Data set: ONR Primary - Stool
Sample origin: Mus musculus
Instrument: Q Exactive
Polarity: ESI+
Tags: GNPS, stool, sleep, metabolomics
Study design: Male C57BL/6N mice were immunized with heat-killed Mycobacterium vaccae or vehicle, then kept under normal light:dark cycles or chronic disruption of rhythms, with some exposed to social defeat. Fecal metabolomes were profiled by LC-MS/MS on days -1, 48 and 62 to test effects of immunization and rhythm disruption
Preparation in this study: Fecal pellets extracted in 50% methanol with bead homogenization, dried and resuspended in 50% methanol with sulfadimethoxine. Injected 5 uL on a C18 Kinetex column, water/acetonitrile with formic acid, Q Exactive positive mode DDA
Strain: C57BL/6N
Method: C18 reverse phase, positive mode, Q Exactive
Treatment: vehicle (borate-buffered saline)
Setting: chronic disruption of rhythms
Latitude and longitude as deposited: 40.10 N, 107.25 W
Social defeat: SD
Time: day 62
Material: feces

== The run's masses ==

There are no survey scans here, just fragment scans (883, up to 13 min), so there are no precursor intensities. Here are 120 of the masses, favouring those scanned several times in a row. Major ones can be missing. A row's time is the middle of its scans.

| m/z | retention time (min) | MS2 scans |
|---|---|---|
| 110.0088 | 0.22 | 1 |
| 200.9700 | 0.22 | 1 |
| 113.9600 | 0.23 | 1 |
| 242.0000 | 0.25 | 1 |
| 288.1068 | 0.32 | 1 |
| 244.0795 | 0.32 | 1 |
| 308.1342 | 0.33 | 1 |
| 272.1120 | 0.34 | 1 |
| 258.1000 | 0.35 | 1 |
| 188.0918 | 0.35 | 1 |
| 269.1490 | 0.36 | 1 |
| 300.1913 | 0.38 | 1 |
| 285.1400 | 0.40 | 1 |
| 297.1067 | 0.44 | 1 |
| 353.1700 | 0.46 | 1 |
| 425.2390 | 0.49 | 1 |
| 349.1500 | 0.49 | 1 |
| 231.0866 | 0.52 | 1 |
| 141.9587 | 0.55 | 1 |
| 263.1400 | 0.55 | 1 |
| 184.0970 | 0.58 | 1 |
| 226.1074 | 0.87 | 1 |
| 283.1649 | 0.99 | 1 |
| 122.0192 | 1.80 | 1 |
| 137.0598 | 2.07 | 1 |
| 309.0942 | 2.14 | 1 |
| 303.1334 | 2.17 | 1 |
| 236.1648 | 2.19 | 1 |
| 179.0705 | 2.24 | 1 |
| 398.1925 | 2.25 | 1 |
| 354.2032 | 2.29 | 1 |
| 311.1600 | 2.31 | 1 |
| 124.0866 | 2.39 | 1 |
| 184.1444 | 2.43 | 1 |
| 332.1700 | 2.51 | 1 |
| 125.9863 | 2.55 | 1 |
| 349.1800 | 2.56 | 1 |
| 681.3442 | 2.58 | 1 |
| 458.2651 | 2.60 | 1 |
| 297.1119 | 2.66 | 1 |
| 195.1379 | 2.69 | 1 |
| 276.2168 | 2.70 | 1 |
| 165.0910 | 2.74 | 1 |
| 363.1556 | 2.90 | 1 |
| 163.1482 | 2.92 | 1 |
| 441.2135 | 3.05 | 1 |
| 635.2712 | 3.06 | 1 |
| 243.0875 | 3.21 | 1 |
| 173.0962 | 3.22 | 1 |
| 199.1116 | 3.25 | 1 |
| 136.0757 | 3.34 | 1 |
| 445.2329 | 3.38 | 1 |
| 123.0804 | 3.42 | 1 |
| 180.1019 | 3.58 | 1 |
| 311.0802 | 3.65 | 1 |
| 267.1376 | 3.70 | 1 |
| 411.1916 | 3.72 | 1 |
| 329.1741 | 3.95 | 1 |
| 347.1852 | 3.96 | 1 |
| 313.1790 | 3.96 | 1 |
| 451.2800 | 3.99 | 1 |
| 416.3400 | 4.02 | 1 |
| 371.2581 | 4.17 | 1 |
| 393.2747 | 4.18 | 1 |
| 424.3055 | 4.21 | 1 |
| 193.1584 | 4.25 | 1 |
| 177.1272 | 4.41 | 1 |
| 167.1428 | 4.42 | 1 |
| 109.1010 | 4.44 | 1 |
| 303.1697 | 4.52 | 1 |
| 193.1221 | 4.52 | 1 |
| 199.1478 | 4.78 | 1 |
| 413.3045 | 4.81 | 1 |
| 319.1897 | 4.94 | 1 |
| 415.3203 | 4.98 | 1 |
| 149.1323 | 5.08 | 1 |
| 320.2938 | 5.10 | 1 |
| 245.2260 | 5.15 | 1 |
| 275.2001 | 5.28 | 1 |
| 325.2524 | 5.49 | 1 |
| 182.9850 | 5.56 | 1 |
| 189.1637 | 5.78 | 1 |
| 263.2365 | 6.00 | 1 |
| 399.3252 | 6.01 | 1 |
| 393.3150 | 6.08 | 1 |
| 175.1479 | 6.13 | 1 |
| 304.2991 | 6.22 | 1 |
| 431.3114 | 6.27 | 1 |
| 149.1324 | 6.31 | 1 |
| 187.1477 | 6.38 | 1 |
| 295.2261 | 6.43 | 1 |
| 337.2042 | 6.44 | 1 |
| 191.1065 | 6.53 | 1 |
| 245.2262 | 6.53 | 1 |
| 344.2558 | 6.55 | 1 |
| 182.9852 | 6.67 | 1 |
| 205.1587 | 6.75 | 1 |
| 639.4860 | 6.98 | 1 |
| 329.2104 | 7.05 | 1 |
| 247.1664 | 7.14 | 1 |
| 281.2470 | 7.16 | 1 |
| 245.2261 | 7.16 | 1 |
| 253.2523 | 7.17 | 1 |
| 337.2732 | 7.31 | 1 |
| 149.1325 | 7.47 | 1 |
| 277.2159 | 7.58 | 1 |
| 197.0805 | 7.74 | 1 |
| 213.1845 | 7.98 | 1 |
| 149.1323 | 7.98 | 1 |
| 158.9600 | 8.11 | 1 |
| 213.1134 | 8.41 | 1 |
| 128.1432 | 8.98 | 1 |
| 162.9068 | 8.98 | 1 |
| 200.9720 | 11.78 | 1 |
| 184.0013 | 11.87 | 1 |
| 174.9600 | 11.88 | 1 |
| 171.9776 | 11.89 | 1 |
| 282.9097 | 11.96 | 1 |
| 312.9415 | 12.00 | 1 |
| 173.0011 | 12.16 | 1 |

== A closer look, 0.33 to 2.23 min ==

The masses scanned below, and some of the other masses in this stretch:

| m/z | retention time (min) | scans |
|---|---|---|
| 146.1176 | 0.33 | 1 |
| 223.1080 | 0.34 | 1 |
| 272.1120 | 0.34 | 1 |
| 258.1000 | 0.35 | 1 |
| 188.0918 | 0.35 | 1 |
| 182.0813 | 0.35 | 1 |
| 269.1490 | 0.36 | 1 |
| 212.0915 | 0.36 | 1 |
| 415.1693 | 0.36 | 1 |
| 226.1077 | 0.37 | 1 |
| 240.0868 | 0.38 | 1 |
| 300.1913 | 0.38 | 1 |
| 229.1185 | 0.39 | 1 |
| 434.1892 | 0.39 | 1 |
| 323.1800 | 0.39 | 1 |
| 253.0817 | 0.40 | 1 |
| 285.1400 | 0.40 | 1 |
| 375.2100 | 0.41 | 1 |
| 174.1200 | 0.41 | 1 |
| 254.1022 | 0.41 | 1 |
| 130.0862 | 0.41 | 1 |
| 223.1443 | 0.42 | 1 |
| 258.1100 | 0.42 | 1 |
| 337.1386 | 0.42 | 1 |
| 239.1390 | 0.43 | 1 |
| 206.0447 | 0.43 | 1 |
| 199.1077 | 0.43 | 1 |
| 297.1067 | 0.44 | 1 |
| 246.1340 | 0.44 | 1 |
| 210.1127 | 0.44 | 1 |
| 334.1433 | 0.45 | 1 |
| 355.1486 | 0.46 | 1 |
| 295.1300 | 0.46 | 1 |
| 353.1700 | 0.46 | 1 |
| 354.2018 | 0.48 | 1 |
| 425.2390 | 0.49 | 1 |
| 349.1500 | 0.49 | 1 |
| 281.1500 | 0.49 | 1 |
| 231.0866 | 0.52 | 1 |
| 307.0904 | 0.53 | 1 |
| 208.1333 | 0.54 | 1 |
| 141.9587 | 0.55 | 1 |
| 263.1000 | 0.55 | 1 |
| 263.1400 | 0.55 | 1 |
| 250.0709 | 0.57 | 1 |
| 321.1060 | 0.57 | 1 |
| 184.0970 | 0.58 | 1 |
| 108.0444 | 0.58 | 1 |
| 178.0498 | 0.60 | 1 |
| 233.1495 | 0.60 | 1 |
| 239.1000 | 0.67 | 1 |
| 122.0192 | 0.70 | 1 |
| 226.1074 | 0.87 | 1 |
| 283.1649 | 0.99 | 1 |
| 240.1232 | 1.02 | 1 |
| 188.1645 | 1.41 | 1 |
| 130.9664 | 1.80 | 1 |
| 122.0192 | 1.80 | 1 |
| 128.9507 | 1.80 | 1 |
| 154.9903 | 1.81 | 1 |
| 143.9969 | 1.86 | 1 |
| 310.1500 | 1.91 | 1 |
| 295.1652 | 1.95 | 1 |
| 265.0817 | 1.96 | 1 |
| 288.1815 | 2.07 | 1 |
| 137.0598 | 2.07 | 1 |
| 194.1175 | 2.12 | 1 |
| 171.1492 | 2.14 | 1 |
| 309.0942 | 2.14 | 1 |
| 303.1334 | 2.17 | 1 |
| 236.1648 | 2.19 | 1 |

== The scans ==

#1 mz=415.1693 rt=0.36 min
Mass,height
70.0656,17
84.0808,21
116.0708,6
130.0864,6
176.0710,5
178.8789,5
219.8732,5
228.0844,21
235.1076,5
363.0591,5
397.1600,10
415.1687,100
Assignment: Candidate ion formulas, none certain: C18H27N2O9+ 0.33. Losses from the precursor: H2O to 397.1600, C6H12O6 to 235.1076. Fragments with one fitting formula: 130.0864 C6H12NO2+, 116.0708 C5H10NO2+, 84.0808 C5H10N+, 70.0656 C4H8N+.

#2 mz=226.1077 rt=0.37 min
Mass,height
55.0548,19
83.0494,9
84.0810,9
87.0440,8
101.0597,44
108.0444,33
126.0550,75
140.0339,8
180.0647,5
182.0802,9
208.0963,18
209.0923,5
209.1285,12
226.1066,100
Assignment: Likely formula C11H15NO4 ([M+H]+, ion C11H16NO4+).
Peak formulas, by exact mass: 55.0548: C4H7+ loss of C7H9NO4 | 83.0494: C5H7O+ loss of C6H9NO3 | 84.0810: C5H10N+ loss of C6H6O4 | 87.0440: C4H7O2+ loss of C7H9NO2 | 101.0597: C5H9O2+ loss of C6H7NO2 | 108.0444: C6H6NO+ loss of C5H10O3 | 126.0550: C6H8NO2+ loss of C5H8O2 | 140.0339: C6H6NO3+ loss of C5H10O | 180.0647: C9H10NO3+ loss of C2H6O | 208.0963: C11H14NO3+ loss of H2O | 226.1066: C11H16NO4+ precursor

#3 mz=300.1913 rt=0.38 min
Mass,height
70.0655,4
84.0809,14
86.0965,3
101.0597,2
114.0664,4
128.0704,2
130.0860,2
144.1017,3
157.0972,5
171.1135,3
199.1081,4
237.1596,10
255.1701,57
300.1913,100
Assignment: Tentative composition C14H26N3O4+. A better scan would help confirm this.
Peak formulas, by exact mass: 70.0655: C4H8N+ | 84.0809: C5H10N+ | 86.0965: C5H12N+ | 114.0664: C4H8N3O+ loss of C10H18O3 | 130.0860: C6H12NO2+ loss of C8H14N2O2 | 144.1017: C7H14NO2+ loss of C7H12N2O2 | 157.0972: C7H13N2O2+ loss of C7H13NO2 | 171.1135: C8H15N2O2+ loss of C6H11NO2 | 199.1081: C9H15N2O3+ loss of C5H11NO | 237.1596: C13H21N2O2+ loss of CH5NO2 | 255.1701: C13H23N2O3+ loss of CH3NO | 300.1913: C14H26N3O4+ precursor

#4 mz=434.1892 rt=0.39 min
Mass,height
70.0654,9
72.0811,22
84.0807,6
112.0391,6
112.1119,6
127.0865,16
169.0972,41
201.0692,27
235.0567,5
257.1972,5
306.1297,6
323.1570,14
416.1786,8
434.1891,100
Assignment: Likely formula C17H31N5O4S2 ([M+H]+, ion C17H32N5O4S2+).
Peak formulas, by exact mass: 70.0654: C4H8N+ | 72.0811: C4H10N+ | 84.0807: C5H10N+ | 112.0391: C5H6NO2+ | 112.1119: C7H14N+ | 127.0865: C6H11N2O+ | 169.0972: C8H13N2O2+ | 257.1972: C12H25N4O2+ loss of C5H7NO2S2 | 306.1297: C12H24N3O2S2+ loss of C5H8N2O2 | 323.1570: C12H27N4O2S2+ loss of C5H5NO2 | 416.1786: C17H30N5O3S2+ loss of H2O | 434.1891: C17H32N5O4S2+ precursor

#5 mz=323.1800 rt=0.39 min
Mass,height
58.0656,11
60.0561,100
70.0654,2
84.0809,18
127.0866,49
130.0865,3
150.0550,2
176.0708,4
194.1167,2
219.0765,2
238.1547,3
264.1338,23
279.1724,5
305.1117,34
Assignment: Fragments with one fitting formula: 127.0866 C6H11N2O+, 84.0809 C5H10N+, 58.0656 C3H8N+.

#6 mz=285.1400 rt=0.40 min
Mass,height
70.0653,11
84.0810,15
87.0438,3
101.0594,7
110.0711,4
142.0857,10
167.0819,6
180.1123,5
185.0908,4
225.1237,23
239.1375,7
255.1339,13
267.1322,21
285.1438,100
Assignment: Fragments with one fitting formula: 167.0819 C8H11N2O2+, 87.0438 C4H7O2+, 84.0810 C5H10N+, 70.0653 C4H8N+.

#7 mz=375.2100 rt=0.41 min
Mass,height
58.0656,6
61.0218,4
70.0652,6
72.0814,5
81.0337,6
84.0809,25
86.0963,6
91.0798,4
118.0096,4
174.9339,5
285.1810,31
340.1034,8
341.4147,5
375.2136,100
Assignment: Fragments with one fitting formula: 86.0963 C5H12N+, 84.0809 C5H10N+, 81.0337 C5H5O+, 72.0814 C4H10N+, 70.0652 C4H8N+, 58.0656 C3H8N+.

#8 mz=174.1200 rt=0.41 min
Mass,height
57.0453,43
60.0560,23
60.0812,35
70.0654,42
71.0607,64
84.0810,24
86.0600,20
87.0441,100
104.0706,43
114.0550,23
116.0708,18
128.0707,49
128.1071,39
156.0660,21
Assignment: Fragments with one fitting formula: 60.0812 C3H10N+.

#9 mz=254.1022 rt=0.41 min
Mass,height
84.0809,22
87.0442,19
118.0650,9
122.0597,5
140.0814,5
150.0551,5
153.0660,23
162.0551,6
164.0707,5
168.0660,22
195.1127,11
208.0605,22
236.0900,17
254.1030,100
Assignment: Composition C12H16NO5+; not identified further.
Peak formulas, by exact mass: 84.0809: C5H10N+ loss of C7H6O5 | 87.0442: C4H7O2+ loss of C8H9NO3 | 118.0650: C8H8N+ loss of C4H8O5 | 122.0597: C7H8NO+ loss of C5H8O4 | 150.0551: C8H8NO2+ loss of C4H8O3 | 162.0551: C9H8NO2+ loss of C3H8O3 | 164.0707: C9H10NO2+ loss of C3H6O3 | 168.0660: C8H10NO3+ loss of C4H6O2 | 208.0605: C10H10NO4+ loss of C2H6O | 254.1030: C12H16NO5+ precursor

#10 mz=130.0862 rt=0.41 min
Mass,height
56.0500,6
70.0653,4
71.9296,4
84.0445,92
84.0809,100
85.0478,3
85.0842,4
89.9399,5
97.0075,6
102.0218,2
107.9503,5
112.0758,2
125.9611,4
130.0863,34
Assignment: [M+H]+ of C6H11NO2; best candidate, uncertain: Pipecolic acid, O=C(O)C1CCCCN1. Class: Carboxylic acids and derivatives.
Ranked candidates for C6H11NO2 [M+H]+: Pipecolic acid, O=C(O)C1CCCCN1 (69%) | none of these (31%)
Peak formulas, by exact mass: 56.0500: C3H6N+ loss of C3H6O2 | 70.0653: C4H8N+ loss of C2H4O2 | 84.0445: C4H6NO+ loss of C2H6O | 84.0809: C5H10N+ loss of CH2O2 | 130.0863: C6H12NO2+ precursor

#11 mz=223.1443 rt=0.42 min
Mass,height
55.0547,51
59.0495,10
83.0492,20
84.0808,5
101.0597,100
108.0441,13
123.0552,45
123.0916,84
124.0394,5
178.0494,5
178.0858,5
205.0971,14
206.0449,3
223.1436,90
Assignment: Tentative composition C12H19N2O2+.
Peak formulas, by exact mass: 55.0547: C4H7+ loss of C8H12N2O2 | 59.0495: C3H7O+ loss of C9H12N2O | 83.0492: C5H7O+ loss of C7H12N2O | 84.0808: C5H10N+ loss of C7H9NO2 | 101.0597: C5H9O2+ loss of C7H10N2 | 108.0441: C6H6NO+ loss of C6H13NO | 123.0552: C6H7N2O+ loss of C6H12O | 123.0916: C7H11N2+ loss of C5H8O2 | 124.0394: C6H6NO2+ loss of C6H13N | 178.0858: C10H12NO2+ loss of C2H7N | 223.1436: C12H19N2O2+ precursor

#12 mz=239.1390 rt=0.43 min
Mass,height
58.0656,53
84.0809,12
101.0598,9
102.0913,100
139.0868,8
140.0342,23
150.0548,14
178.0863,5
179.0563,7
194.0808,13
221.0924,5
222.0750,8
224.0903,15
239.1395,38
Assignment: Likely formula C12H18N2O3 ([M+H]+, ion C12H19N2O3+). A better scan would help confirm this.
Peak formulas, by exact mass: 58.0656: C3H8N+ loss of C9H11NO3 | 84.0809: C5H10N+ loss of C7H9NO3 | 101.0598: C5H9O2+ loss of C7H10N2O | 102.0913: C5H12NO+ loss of C7H7NO2 | 139.0868: C7H11N2O+ loss of C5H8O2 | 140.0342: C6H6NO3+ loss of C6H13N | 150.0548: C8H8NO2+ loss of C4H11NO | 178.0863: C10H12NO2+ loss of C2H7NO | 194.0808: C10H12NO3+ loss of C2H7N | 239.1395: C12H19N2O3+ precursor

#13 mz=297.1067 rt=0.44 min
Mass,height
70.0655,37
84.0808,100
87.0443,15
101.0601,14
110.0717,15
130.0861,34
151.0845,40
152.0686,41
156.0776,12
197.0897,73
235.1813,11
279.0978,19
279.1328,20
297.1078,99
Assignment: Candidate ion formulas, none certain: C13H17N2O6+ 0.77. The first would be C13H16N2O6 as [M+H]+. Under C13H17N2O6+: fragment formulas: 279.0978 C13H15N2O5+, 130.0861 C6H12NO2+, 101.0601 C5H9O2+, 87.0443 C4H7O2+, 84.0808 C5H10N+, 70.0655 C4H8N+.

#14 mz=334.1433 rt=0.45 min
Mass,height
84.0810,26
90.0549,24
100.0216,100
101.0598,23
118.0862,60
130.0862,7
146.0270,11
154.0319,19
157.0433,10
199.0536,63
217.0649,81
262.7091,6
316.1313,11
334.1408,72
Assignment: Candidate ion formulas, none certain: C13H24N3O5S+ 0.11. Fragments with one fitting formula: 130.0862 C6H12NO2+, 118.0862 C5H12NO2+, 101.0598 C5H9O2+, 90.0549 C3H8NO2+, 84.0810 C5H10N+.

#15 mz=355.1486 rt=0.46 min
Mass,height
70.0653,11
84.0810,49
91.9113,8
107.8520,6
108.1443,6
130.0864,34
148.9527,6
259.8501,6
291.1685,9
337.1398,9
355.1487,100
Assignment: Tentative composition C14H24N2NaO7+. This ion alone may not settle the call.
Peak formulas, by exact mass: 70.0653: C4H8N+ | 84.0810: C5H10N+ | 130.0864: C6H12NO2+ | 355.1487: C14H24N2NaO7+ precursor

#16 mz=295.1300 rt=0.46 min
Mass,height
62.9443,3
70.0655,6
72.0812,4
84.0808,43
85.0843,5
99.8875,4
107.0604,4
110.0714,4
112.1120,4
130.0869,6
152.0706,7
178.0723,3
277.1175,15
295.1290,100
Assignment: Tentative composition C14H19N2O5+. This ion alone may not settle the call.
Peak formulas, by exact mass: 70.0655: C4H8N+ | 72.0812: C4H10N+ | 84.0808: C5H10N+ | 107.0604: C6H7N2+ loss of C8H12O5 | 112.1120: C7H14N+ loss of C7H5NO5 | 130.0869: C6H12NO2+ loss of C8H7NO3 | 152.0706: C8H10NO2+ loss of C6H9NO3 | 277.1175: C14H17N2O4+ loss of H2O | 295.1290: C14H19N2O5+ precursor

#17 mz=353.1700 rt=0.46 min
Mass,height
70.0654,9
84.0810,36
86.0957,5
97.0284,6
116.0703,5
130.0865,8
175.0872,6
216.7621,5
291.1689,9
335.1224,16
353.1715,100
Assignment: Fragments with one fitting formula: 130.0865 C6H12NO2+, 116.0703 C5H10NO2+, 97.0284 C5H5O2+, 86.0957 C5H12N+, 84.0810 C5H10N+, 70.0654 C4H8N+.

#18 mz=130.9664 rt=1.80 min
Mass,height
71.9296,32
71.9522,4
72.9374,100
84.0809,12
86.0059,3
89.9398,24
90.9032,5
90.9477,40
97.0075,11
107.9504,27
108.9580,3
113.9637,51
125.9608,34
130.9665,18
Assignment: Likely inorganic or metal-containing ion.

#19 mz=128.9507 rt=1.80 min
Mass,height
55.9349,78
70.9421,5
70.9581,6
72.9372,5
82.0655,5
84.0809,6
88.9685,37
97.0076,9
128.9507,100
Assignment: Likely inorganic or metal-containing ion.

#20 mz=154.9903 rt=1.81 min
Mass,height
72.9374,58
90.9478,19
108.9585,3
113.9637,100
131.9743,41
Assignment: Likely inorganic or metal-containing ion.

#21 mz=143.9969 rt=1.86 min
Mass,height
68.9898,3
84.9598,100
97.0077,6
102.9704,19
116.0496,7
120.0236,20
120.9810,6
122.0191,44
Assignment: Likely inorganic or metal-containing ion. A better scan would help confirm this.

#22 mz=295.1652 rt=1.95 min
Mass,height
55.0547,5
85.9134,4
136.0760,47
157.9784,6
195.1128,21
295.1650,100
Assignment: Tentative composition C15H23N2O4+. Class: Carboxylic acids and derivatives.
Ranked candidates for C15H22N2O4 [M+H]+: H-Tyr-Ile-OH, CCC(C)C(NC(=O)C(N)Cc1ccc(O)cc1)C(=O)O (23%) | none of these (77%)
Peak formulas, by exact mass: 55.0547: C4H7+ | 136.0760: C8H10NO+ loss of C7H13NO3 | 195.1128: C10H15N2O2+ loss of C5H8O2 | 295.1650: C15H23N2O4+ precursor

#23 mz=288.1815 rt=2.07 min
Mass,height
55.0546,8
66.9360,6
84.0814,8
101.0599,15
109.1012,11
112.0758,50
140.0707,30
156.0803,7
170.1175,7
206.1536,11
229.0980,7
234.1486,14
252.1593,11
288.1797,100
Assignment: Likely formula C14H25NO5 ([M+H]+, ion C14H26NO5+). A better scan would help confirm this.
Peak formulas, by exact mass: 55.0546: C4H7+ | 84.0814: C5H10N+ | 101.0599: C5H9O2+ loss of C9H17NO3 | 109.1012: C8H13+ loss of C6H13NO5 | 112.0758: C6H10NO+ loss of C8H16O4 | 140.0707: C7H10NO2+ loss of C7H16O3 | 156.0803: C11H10N+ | 170.1175: C9H16NO2+ loss of C5H10O3 | 206.1536: C13H20NO+ | 234.1486: C14H20NO2+ loss of 3 H2O | 252.1593: C14H22NO3+ loss of 2 H2O | 288.1797: C14H26NO5+ precursor

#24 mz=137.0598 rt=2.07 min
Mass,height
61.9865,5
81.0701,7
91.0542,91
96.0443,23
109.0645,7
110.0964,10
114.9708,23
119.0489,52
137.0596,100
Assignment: [M+H]+ of C8H8O2; best candidate, uncertain: Phenylacetic acid, O=C(O)Cc1ccccc1.
Ranked candidates for C8H8O2 [M+H]+: Phenylacetic acid, O=C(O)Cc1ccccc1 (61%) | 2'-Hydroxyacetophenone, CC(=O)c1ccccc1O (3%) | none of these (36%)
Peak formulas, by exact mass: 81.0701: C6H9+ loss of C2O2 | 91.0542: C7H7+ loss of CH2O2 | 109.0645: C7H9O+ loss of CO | 119.0489: C8H7O+ loss of H2O | 137.0596: C8H9O2+ precursor

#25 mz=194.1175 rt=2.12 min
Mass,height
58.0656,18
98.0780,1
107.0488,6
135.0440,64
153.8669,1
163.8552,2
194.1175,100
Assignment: [M]+ of C11H16NO2; best candidate, uncertain: (4-carboxyphenyl)methyl-trimethylazanium, C[N+](C)(C)Cc1ccc(C(=O)O)cc1.
Ranked candidates for C11H16NO2 [M]+: (4-carboxyphenyl)methyl-trimethylazanium, C[N+](C)(C)Cc1ccc(C(=O)O)cc1 (58%) | (3-carboxyphenyl)methyl-trimethylazanium, C[N+](C)(C)Cc1cccc(C(=O)O)c1 (6%) | none of these (36%)
Peak formulas, by exact mass: 58.0656: C3H8N+ loss of C8H8O2 | 107.0488: C7H7O+ loss of C4H9NO | 135.0440: C8H7O2+ loss of C3H9N | 194.1175: C11H16NO2+ precursor

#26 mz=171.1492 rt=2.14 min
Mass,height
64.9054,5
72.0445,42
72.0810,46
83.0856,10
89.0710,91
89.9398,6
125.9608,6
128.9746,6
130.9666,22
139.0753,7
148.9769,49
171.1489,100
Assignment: [M+H]+ of C9H18N2O; a weak lead is 3-Cyclohexyl-1,1-dimethylurea, CN(C)C(=O)NC1CCCCC1 or something close to it.
Ranked candidates for C9H18N2O [M+H]+: 3-Cyclohexyl-1,1-dimethylurea, CN(C)C(=O)NC1CCCCC1 (45%) | none of these (55%)
Peak formulas, by exact mass: 72.0445: C3H6NO+ loss of C6H13N | 72.0810: C4H10N+ loss of C5H9NO | 83.0856: C6H11+ loss of C3H8N2O | 89.0710: C3H9N2O+ loss of C6H10 | 171.1489: C9H19N2O+ precursor

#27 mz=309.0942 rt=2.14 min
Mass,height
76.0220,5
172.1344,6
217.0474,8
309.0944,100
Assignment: Tentative composition C13H18NaO7+.

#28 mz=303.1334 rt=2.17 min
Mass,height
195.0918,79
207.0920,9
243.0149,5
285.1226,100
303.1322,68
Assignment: [M+H]+ of C16H18N2O4; best candidate, uncertain: Aspergillspin B, OCC(O)C(O)CC(O)c1nccc2c1[nH]c1ccccc12.
Ranked candidates for C16H18N2O4 [M+H]+: Aspergillspin B, OCC(O)C(O)CC(O)c1nccc2c1[nH]c1ccccc12 (54%) | none of these (46%)
Peak formulas, by exact mass: 195.0918: C13H11N2+ loss of C3H8O4 | 207.0920: C14H11N2+ | 285.1226: C16H17N2O3+ loss of H2O | 303.1322: C16H19N2O4+ precursor

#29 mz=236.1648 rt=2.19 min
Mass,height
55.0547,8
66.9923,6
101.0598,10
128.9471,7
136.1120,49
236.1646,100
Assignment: Likely formula C14H21NO2 ([M+H]+, ion C14H22NO2+).
Peak formulas, by exact mass: 55.0547: C4H7+ loss of C10H15NO2 | 101.0598: C5H9O2+ loss of C9H13N | 136.1120: C9H14N+ loss of C5H8O2 | 236.1646: C14H22NO2+ precursor

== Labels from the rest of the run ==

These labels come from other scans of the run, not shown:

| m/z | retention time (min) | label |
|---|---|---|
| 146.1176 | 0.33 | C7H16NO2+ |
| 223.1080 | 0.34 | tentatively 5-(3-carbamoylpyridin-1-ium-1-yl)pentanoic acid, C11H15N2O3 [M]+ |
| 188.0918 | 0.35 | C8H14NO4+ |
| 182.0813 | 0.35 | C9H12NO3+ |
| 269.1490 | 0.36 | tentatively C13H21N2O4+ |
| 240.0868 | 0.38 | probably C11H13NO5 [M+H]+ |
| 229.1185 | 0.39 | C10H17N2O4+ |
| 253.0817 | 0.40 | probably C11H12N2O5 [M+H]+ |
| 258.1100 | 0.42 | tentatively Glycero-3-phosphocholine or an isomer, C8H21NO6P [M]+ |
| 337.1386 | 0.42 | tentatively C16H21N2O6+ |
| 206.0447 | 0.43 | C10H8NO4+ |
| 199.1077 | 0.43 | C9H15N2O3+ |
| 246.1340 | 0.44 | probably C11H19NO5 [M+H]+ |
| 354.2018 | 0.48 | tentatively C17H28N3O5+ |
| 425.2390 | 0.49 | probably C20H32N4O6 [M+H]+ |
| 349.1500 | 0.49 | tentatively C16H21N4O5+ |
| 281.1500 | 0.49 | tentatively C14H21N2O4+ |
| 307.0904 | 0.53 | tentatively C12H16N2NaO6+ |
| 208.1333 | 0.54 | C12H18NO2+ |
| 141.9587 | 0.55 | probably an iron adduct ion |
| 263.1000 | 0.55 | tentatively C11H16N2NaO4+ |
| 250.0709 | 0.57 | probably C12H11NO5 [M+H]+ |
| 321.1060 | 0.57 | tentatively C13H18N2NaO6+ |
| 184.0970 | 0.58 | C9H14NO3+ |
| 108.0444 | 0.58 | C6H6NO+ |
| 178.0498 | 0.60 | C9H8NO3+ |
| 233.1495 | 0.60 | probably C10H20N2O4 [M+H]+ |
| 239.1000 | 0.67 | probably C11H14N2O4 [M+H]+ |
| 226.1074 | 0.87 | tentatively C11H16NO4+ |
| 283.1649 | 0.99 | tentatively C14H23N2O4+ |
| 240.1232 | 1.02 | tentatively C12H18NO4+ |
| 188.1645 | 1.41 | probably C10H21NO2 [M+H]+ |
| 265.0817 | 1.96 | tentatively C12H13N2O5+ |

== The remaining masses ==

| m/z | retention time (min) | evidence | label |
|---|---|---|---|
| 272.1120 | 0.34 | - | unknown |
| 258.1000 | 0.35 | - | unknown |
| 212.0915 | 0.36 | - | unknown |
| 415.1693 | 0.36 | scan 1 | unknown |
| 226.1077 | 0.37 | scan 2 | probably C11H15NO4 [M+H]+ |
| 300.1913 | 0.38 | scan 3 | tentatively C14H26N3O4+ |
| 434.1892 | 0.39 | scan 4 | probably C17H31N5O4S2 [M+H]+ |
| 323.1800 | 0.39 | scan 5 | unknown |
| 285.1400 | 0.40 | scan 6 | unknown |
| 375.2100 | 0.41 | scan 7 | unknown |
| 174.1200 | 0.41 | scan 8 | unknown |
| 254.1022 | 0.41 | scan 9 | C12H16NO5+ |
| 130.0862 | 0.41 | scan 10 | tentatively Pipecolic acid, C6H11NO2 [M+H]+ |
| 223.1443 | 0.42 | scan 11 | tentatively C12H19N2O2+ |
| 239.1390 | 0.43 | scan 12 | probably C12H18N2O3 [M+H]+ |
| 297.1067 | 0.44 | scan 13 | unknown |
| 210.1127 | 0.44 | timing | probably [M+H-2H2O]+ of the molecule that gives 246.1340 (C11H19NO5) |
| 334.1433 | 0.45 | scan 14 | unknown |
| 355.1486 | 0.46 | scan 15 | tentatively C14H24N2NaO7+ |
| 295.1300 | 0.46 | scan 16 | tentatively C14H19N2O5+ |
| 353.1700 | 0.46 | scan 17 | unknown |
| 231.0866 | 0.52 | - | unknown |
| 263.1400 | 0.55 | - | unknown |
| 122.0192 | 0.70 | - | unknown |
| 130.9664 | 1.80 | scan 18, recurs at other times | probably an inorganic or metal-containing ion (perhaps background, or a peak's tail) |
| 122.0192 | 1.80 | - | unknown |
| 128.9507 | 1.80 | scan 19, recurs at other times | probably an inorganic or metal-containing ion (perhaps background, or a peak's tail) |
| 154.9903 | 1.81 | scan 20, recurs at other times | probably an inorganic or metal-containing ion (perhaps background, or a peak's tail) |
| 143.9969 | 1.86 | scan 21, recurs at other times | probably an inorganic or metal-containing ion (perhaps background, or a peak's tail) |
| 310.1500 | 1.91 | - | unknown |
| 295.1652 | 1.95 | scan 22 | tentatively C15H23N2O4+ |
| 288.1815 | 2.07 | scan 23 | probably C14H25NO5 [M+H]+ |
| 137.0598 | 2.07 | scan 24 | tentatively Phenylacetic acid, C8H8O2 [M+H]+ |
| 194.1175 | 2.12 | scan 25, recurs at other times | tentatively (4-carboxyphenyl)methyl-trimethylazanium, C11H16NO2 [M]+, usually a lab contaminant (perhaps background, or a peak's tail) |
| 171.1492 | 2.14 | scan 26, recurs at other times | tentatively 3-Cyclohexyl-1,1-dimethylurea or an isomer, C9H18N2O [M+H]+ (perhaps background, or a peak's tail) |
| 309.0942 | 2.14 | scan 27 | tentatively C13H18NaO7+ |
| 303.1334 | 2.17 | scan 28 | tentatively Aspergillspin B, C16H18N2O4 [M+H]+ |
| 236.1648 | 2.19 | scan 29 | probably C14H21NO2 [M+H]+ |

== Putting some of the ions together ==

- At 0.44 min, 2 masses probably come from one molecule, C11H19NO5: 246.1340 [M+H]+ and 210.1127 [M+H-2H2O]+.